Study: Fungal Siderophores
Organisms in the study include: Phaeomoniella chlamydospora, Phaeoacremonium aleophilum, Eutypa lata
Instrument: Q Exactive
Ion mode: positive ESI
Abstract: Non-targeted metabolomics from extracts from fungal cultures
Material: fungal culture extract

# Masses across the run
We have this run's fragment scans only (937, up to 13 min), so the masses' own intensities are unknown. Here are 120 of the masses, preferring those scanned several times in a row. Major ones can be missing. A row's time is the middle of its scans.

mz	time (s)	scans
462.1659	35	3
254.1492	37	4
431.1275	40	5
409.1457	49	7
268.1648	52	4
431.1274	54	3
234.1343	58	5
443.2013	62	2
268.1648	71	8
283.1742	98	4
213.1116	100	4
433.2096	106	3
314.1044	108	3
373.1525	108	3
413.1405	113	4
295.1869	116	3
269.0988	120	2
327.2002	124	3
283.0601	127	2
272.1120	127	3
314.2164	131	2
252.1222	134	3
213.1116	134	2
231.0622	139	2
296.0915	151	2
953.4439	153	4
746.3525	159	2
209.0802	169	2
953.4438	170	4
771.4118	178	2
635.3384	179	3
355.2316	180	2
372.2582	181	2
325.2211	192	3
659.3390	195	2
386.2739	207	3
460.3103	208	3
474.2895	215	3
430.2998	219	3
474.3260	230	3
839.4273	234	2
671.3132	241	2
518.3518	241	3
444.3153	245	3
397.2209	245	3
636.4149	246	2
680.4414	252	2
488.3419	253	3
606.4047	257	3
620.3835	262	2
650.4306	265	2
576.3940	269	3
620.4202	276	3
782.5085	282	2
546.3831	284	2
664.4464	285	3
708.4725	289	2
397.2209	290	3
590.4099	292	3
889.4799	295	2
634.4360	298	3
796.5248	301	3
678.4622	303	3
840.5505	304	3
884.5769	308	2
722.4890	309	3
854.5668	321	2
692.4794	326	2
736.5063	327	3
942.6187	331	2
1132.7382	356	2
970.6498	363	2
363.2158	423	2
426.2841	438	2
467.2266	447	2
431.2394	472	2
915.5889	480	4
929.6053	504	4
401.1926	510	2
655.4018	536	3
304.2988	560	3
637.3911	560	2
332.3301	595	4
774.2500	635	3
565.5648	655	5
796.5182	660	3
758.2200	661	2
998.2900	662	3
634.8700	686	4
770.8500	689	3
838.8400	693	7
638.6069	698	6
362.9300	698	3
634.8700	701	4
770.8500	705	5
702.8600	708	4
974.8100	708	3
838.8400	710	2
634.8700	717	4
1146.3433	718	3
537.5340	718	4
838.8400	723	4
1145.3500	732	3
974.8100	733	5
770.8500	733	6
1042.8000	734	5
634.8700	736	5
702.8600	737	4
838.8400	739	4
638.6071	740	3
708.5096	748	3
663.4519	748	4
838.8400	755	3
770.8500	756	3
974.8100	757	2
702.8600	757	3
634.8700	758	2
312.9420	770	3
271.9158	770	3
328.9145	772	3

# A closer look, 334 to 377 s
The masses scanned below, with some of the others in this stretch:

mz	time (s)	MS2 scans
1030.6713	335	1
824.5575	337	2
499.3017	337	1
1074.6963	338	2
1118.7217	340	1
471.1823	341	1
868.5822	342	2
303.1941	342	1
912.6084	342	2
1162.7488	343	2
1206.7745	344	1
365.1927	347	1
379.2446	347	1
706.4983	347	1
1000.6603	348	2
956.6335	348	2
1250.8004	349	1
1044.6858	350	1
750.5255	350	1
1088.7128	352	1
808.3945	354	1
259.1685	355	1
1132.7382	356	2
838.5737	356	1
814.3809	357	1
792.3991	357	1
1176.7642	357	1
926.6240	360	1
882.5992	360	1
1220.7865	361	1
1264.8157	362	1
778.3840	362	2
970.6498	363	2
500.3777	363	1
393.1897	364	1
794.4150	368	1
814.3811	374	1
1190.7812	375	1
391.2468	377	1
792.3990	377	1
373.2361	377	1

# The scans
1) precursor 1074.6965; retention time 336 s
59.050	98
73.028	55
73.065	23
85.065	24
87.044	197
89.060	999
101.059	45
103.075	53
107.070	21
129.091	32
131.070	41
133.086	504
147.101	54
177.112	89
Tentative composition C49H104NO23+.
Peak formulas, by exact mass: m/z 59.050 C3H7O+ | m/z 73.028 C3H5O2+ | m/z 87.044 C4H7O2+ | m/z 89.060 C4H9O2+ | m/z 101.059 C5H9O2+ | m/z 103.075 C5H11O2+ | m/z 131.070 C6H11O3+ | m/z 133.086 C6H13O3+ | m/z 147.101 C7H15O3+ | m/z 177.112 C8H17O4+

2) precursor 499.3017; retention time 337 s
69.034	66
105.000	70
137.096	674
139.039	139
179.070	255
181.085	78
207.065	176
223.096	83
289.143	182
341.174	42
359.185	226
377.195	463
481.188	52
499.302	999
Small ions: 139.039 C7H7O3+, 137.096 C9H13O+, 69.034 C4H5O+. Candidate ion formulas, none certain: C28H44NaO6+ 0.45. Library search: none.

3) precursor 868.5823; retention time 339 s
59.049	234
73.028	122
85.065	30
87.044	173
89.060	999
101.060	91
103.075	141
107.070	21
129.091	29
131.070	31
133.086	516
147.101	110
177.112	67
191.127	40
Small ions: 147.101 C7H15O3+, 133.086 C6H13O3+, 103.075 C5H11O2+, 101.060 C5H9O2+, 89.060 C4H9O2+, 87.044 C4H7O2+, 73.028 C3H5O2+, 59.049 C3H7O+. Possible markers: 133.086 (polyethylene glycol unit), 89.060 (polyethylene glycol unit). Formula: undetermined. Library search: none.

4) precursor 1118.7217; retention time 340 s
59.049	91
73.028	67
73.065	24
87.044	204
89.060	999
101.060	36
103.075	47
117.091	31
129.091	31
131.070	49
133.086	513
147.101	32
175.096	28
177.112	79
Small ions: 133.086 C6H13O3+, 89.060 C4H9O2+, 87.044 C4H7O2+, 73.028 C3H5O2+, 59.049 C3H7O+. Possible markers: 133.086 (polyethylene glycol unit), 89.060 (polyethylene glycol unit). Formula: undetermined. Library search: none.

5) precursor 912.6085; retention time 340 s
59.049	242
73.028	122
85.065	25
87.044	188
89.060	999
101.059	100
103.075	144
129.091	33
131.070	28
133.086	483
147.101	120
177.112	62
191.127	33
Small ions: 147.101 C7H15O3+, 133.086 C6H13O3+, 103.075 C5H11O2+, 101.059 C5H9O2+, 89.060 C4H9O2+, 87.044 C4H7O2+, 73.028 C3H5O2+, 59.049 C3H7O+. Possible markers: 133.086 (polyethylene glycol unit), 89.060 (polyethylene glycol unit). Formula: undetermined. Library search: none.

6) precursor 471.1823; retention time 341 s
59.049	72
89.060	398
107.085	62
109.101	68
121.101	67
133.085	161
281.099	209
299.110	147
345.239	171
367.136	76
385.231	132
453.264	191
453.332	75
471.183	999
Tentative composition C20H32NaO11+. The call may need more than this one scan.
Ranked candidates for C20H32O11 [M+Na]+: CC(O)CC(=O)OC(C)CC(=O)OC(C)CC(=O)OC(C)CC(=O)OC(C)CC(=O)O (24%) | not listed (76%)
Peak formulas, by exact mass: m/z 59.049 C3H7O+ | m/z 89.060 C4H9O2+ | m/z 107.085 C8H11+ | m/z 109.101 C8H13+ | m/z 121.101 C9H13+ | m/z 133.085 C6H13O3+ | m/z 281.099 C12H18NaO6+ (C8H14O5 lost) | m/z 299.110 C12H20NaO7+ (C8H12O4 lost) | m/z 367.136 C16H24NaO8+ (C4H8O3 lost) | m/z 471.183 C20H32NaO11+ precursor

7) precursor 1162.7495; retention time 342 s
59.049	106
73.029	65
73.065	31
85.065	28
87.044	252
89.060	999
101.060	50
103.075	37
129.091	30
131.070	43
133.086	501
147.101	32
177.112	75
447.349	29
Small ions: 133.086 C6H13O3+, 101.060 C5H9O2+, 89.060 C4H9O2+, 87.044 C4H7O2+, 73.029 C3H5O2+, 59.049 C3H7O+. Possible markers: 133.086 (polyethylene glycol unit), 89.060 (polyethylene glycol unit). Formula: undetermined. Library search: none.

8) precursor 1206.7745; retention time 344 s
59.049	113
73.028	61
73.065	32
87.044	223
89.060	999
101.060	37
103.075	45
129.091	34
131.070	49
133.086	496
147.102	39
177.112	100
Small ions: 133.086 C6H13O3+, 89.060 C4H9O2+, 87.044 C4H7O2+, 73.028 C3H5O2+, 59.049 C3H7O+. Possible markers: 133.086 (polyethylene glycol unit), 89.060 (polyethylene glycol unit). Formula: undetermined. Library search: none.

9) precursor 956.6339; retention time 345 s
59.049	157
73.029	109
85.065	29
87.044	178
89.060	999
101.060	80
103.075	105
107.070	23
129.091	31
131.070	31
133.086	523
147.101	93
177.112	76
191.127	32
Small ions: 147.101 C7H15O3+, 133.086 C6H13O3+, 103.075 C5H11O2+, 101.060 C5H9O2+, 89.060 C4H9O2+, 87.044 C4H7O2+, 73.029 C3H5O2+, 59.049 C3H7O+. Possible markers: 133.086 (polyethylene glycol unit), 89.060 (polyethylene glycol unit). Formula: undetermined. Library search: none.

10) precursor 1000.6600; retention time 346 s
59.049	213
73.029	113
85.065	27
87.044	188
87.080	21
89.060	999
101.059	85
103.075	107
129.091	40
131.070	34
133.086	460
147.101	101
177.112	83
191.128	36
Tentative composition C46H98NO21+.
Peak formulas, by exact mass: m/z 59.049 C3H7O+ | m/z 73.029 C3H5O2+ | m/z 87.044 C4H7O2+ | m/z 89.060 C4H9O2+ | m/z 101.059 C5H9O2+ | m/z 103.075 C5H11O2+ | m/z 129.091 C7H13O2+ | m/z 133.086 C6H13O3+ | m/z 147.101 C7H15O3+ | m/z 177.112 C8H17O4+

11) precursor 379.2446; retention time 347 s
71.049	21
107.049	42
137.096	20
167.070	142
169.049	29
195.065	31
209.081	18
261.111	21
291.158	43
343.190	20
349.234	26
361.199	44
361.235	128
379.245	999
Tentative composition C20H36NaO5+.
Peak formulas, by exact mass: m/z 71.049 C4H7O+ | m/z 107.049 C7H7O+ | m/z 137.096 C9H13O+ | m/z 167.070 C9H11O3+ | m/z 169.049 C8H9O4+ | m/z 349.234 C19H34NaO4+ (CH2O lost) | m/z 361.235 C20H34NaO4+ (H2O lost) | m/z 379.245 C20H36NaO5+ precursor

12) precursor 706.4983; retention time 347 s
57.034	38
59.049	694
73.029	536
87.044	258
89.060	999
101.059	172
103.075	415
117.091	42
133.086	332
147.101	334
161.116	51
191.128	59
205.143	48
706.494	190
Small ions: 161.116 C8H17O3+, 147.101 C7H15O3+, 133.086 C6H13O3+, 103.075 C5H11O2+, 101.059 C5H9O2+, 89.060 C4H9O2+, 87.044 C4H7O2+, 73.029 C3H5O2+, 59.049 C3H7O+. Possible markers: 133.086 (polyethylene glycol unit), 89.060 (polyethylene glycol unit). Candidate ion formulas, none certain: C37H73NO9P+ 0.34. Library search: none.

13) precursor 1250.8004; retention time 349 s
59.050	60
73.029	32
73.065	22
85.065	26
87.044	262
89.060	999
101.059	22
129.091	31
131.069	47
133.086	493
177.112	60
Small ions: 133.086 C6H13O3+, 89.060 C4H9O2+, 87.044 C4H7O2+, 59.050 C3H7O+. Possible markers: 133.086 (polyethylene glycol unit), 89.060 (polyethylene glycol unit). Formula: undetermined. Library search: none.

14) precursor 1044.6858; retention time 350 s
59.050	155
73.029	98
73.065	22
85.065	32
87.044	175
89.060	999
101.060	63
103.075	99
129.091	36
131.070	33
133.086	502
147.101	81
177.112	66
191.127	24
Small ions: 147.101 C7H15O3+, 133.086 C6H13O3+, 103.075 C5H11O2+, 101.060 C5H9O2+, 89.060 C4H9O2+, 87.044 C4H7O2+, 73.029 C3H5O2+, 59.050 C3H7O+. Possible markers: 133.086 (polyethylene glycol unit), 89.060 (polyethylene glycol unit). Formula: undetermined. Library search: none.

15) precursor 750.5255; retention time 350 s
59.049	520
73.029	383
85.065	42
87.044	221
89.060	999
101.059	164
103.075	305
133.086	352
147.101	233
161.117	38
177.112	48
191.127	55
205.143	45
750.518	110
Candidate ion formulas, none certain: C39H77NO10P+ 0.88. The first would be C39H76NO10P as [M+H]+. Under C39H77NO10P+: peaks explained: 205.143 C10H21O4+, 191.127 C9H19O4+, 147.101 C7H15O3+, 103.075 C5H11O2+, 101.059 C5H9O2+, 87.044 C4H7O2+, 85.065 C5H9O+, 73.029 C3H5O2+, 59.049 C3H7O+. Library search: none.

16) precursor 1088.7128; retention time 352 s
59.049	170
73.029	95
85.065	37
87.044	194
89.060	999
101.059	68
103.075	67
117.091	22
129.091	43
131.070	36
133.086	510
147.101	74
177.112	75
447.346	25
Tentative composition C50H106NO23+.
Peak formulas, by exact mass: m/z 59.049 C3H7O+ | m/z 73.029 C3H5O2+ | m/z 87.044 C4H7O2+ | m/z 89.060 C4H9O2+ | m/z 101.059 C5H9O2+ | m/z 103.075 C5H11O2+ | m/z 129.091 C7H13O2+ | m/z 133.086 C6H13O3+ | m/z 147.101 C7H15O3+ | m/z 177.112 C8H17O4+

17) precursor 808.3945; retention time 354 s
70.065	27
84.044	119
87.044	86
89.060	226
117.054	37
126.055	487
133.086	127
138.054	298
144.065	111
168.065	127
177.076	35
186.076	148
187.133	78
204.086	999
Small ions: 168.065 C8H10NO3+, 144.065 C6H10NO3+, 138.054 C7H8NO2+, 133.086 C6H13O3+, 126.055 C6H8NO2+, 89.060 C4H9O2+, 87.044 C4H7O2+, 84.044 C4H6NO+. Possible markers: 89.060 (polyethylene glycol unit). Formula: undetermined. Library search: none.

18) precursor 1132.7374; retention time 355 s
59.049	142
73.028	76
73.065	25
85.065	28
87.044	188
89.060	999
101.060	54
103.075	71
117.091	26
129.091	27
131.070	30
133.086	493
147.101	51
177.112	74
Small ions: 147.101 C7H15O3+, 133.086 C6H13O3+, 103.075 C5H11O2+, 101.060 C5H9O2+, 89.060 C4H9O2+, 87.044 C4H7O2+, 73.028 C3H5O2+, 59.049 C3H7O+. Possible markers: 133.086 (polyethylene glycol unit), 89.060 (polyethylene glycol unit). Formula: undetermined. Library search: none.

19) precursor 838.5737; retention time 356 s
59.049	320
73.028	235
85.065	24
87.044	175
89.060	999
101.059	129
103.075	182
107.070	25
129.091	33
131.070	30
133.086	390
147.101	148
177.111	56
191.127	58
Small ions: 147.101 C7H15O3+, 133.086 C6H13O3+, 103.075 C5H11O2+, 101.059 C5H9O2+, 89.060 C4H9O2+, 87.044 C4H7O2+, 73.028 C3H5O2+, 59.049 C3H7O+. Possible markers: 133.086 (polyethylene glycol unit), 89.060 (polyethylene glycol unit). Formula: undetermined. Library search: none.

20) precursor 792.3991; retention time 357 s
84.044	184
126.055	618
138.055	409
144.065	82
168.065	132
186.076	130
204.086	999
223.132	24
Small ions: 168.065 C8H10NO3+, 144.065 C6H10NO3+, 138.055 C7H8NO2+, 126.055 C6H8NO2+, 84.044 C4H6NO+. Possible markers: 84.044 (glutamate or glutamine fragment). Formula: undetermined. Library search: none.

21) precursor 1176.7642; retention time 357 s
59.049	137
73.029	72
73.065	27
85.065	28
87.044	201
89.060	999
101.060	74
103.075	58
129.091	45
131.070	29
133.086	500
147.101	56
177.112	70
Small ions: 147.101 C7H15O3+, 133.086 C6H13O3+, 103.075 C5H11O2+, 101.060 C5H9O2+, 89.060 C4H9O2+, 87.044 C4H7O2+, 73.029 C3H5O2+, 59.049 C3H7O+. Possible markers: 133.086 (polyethylene glycol unit), 89.060 (polyethylene glycol unit). Formula: undetermined. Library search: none.

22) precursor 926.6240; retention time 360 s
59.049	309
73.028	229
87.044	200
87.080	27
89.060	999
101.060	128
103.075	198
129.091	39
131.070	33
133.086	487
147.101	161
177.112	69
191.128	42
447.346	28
Small ions: 147.101 C7H15O3+, 133.086 C6H13O3+, 103.075 C5H11O2+, 101.060 C5H9O2+, 89.060 C4H9O2+, 87.044 C4H7O2+, 73.028 C3H5O2+, 59.049 C3H7O+. Possible markers: 133.086 (polyethylene glycol unit), 89.060 (polyethylene glycol unit). Formula: undetermined. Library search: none.

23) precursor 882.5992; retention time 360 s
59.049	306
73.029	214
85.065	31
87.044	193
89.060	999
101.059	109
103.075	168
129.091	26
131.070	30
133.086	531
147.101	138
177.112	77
Small ions: 147.101 C7H15O3+, 133.086 C6H13O3+, 103.075 C5H11O2+, 101.059 C5H9O2+, 89.060 C4H9O2+, 87.044 C4H7O2+, 73.029 C3H5O2+, 59.049 C3H7O+. Possible markers: 133.086 (polyethylene glycol unit), 89.060 (polyethylene glycol unit). Formula: undetermined. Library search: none.

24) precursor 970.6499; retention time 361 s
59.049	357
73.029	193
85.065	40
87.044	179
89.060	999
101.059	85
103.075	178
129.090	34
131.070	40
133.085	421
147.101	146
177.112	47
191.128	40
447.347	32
Small ions: 147.101 C7H15O3+, 133.085 C6H13O3+, 103.075 C5H11O2+, 101.059 C5H9O2+, 89.060 C4H9O2+, 87.044 C4H7O2+, 73.029 C3H5O2+, 59.049 C3H7O+. Possible markers: 133.085 (polyethylene glycol unit), 89.060 (polyethylene glycol unit). Formula: undetermined. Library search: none.

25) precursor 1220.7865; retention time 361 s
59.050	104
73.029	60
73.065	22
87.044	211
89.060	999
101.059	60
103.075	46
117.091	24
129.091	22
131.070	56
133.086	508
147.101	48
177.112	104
Small ions: 133.086 C6H13O3+, 131.070 C6H11O3+, 101.059 C5H9O2+, 89.060 C4H9O2+, 87.044 C4H7O2+, 73.029 C3H5O2+. Possible markers: 133.086 (polyethylene glycol unit), 89.060 (polyethylene glycol unit). Formula: undetermined. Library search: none.

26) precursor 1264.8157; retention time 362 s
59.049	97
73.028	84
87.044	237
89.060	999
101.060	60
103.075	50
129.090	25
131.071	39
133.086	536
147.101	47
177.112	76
Small ions: 133.086 C6H13O3+, 101.060 C5H9O2+, 89.060 C4H9O2+, 87.044 C4H7O2+, 73.028 C3H5O2+, 59.049 C3H7O+. Possible markers: 133.086 (polyethylene glycol unit), 89.060 (polyethylene glycol unit). Formula: undetermined. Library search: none.

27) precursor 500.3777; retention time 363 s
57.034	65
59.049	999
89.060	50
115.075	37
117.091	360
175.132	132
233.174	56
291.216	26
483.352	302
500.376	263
Likely PPG (8), CC(O)COC(C)COC(C)COC(C)COC(C)COC(C)COC(C)COC(C)CO (C24H50O9, [M+NH4]+). Likely class: Organooxygen compounds.
Ranked candidates for C24H50O9 [M+NH4]+: PPG (8), CC(O)COC(C)COC(C)COC(C)COC(C)COC(C)COC(C)COC(C)CO (71%) | CC(O)COC(C)COC(C)COC(C)COCC(C)OCC(C)OCC(C)OCC(C)O (6%) | not listed (23%)
Peak formulas, by exact mass: m/z 57.034 C3H5O+ | m/z 59.049 C3H7O+ | m/z 89.060 C4H9O2+ (piece *COC(C)CO) | m/z 117.091 C6H13O2+ | m/z 175.132 C9H19O3+ | m/z 233.174 C12H25O4+ | m/z 483.352 C24H51O9+ (NH3 lost) | m/z 500.376 C24H54NO9+ precursor

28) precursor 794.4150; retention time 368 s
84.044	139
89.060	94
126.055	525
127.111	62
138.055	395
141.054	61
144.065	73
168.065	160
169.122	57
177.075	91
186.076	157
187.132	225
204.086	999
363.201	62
Tentative composition C37H64NO17+. Likely class: Organooxygen compounds.
Peak formulas, by exact mass: m/z 84.044 C4H6NO+ | m/z 89.060 C4H9O2+ | m/z 126.055 C6H8NO2+ | m/z 127.111 C8H15O+ | m/z 138.055 C7H8NO2+ | m/z 141.054 C7H9O3+ | m/z 144.065 C6H10NO3+ | m/z 168.065 C8H10NO3+ | m/z 169.122 C10H17O2+ | m/z 177.075 C7H13O5+ | m/z 186.076 C8H12NO4+ | m/z 187.132 C10H19O3+ | m/z 204.086 C8H14NO5+ | m/z 363.201 C17H31O8+

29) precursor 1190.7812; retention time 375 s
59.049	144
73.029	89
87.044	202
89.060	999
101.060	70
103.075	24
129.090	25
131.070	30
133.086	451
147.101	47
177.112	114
Small ions: 133.086 C6H13O3+, 101.060 C5H9O2+, 89.060 C4H9O2+, 87.044 C4H7O2+, 73.029 C3H5O2+, 59.049 C3H7O+. Possible markers: 133.086 (polyethylene glycol unit), 89.060 (polyethylene glycol unit). Formula: undetermined. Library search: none.

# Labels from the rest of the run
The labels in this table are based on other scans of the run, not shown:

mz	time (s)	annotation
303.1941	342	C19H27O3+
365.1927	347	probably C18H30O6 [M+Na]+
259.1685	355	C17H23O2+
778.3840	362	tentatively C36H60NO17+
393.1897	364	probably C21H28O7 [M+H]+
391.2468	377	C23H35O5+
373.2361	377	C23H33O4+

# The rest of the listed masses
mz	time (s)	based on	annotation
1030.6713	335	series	likely an ethoxylated polymer, one of a series with steps of C2H4O
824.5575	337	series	likely an ethoxylated polymer, one of a series with steps of C2H4O
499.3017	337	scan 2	unknown
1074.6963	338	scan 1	tentatively C49H104NO23+, in a PEG-type series, so probably a contaminant
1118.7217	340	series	likely an ethoxylated polymer, one of a series with steps of C2H4O
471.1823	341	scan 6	tentatively C20H32NaO11+
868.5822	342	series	likely an ethoxylated polymer, one of a series with steps of C2H4O
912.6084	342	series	likely an ethoxylated polymer, one of a series with steps of C2H4O
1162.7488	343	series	likely an ethoxylated polymer, one of a series with steps of C2H4O
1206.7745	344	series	likely an ethoxylated polymer, one of a series with steps of C2H4O
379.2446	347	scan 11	tentatively C20H36NaO5+
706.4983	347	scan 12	unknown
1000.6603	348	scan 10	tentatively C46H98NO21+, in a PEG-type series, so probably a contaminant
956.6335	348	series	likely an ethoxylated polymer, one of a series with steps of C2H4O
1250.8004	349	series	likely an ethoxylated polymer, one of a series with steps of C2H4O
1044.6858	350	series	likely an ethoxylated polymer, one of a series with steps of C2H4O
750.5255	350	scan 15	unknown
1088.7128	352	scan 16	tentatively C50H106NO23+, in a PEG-type series, so probably a contaminant
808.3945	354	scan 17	unknown
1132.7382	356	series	likely an ethoxylated polymer, one of a series with steps of C2H4O
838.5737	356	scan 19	unknown
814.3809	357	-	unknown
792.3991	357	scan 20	unknown
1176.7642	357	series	likely an ethoxylated polymer, one of a series with steps of C2H4O
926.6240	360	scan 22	unknown
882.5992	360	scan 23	unknown
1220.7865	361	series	likely an ethoxylated polymer, one of a series with steps of C2H4O
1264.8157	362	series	likely an ethoxylated polymer, one of a series with steps of C2H4O
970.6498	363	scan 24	unknown
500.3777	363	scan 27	likely PPG (8), C24H50O9 [M+NH4]+, usually a lab contaminant
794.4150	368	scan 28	tentatively C37H64NO17+
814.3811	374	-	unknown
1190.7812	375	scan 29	unknown
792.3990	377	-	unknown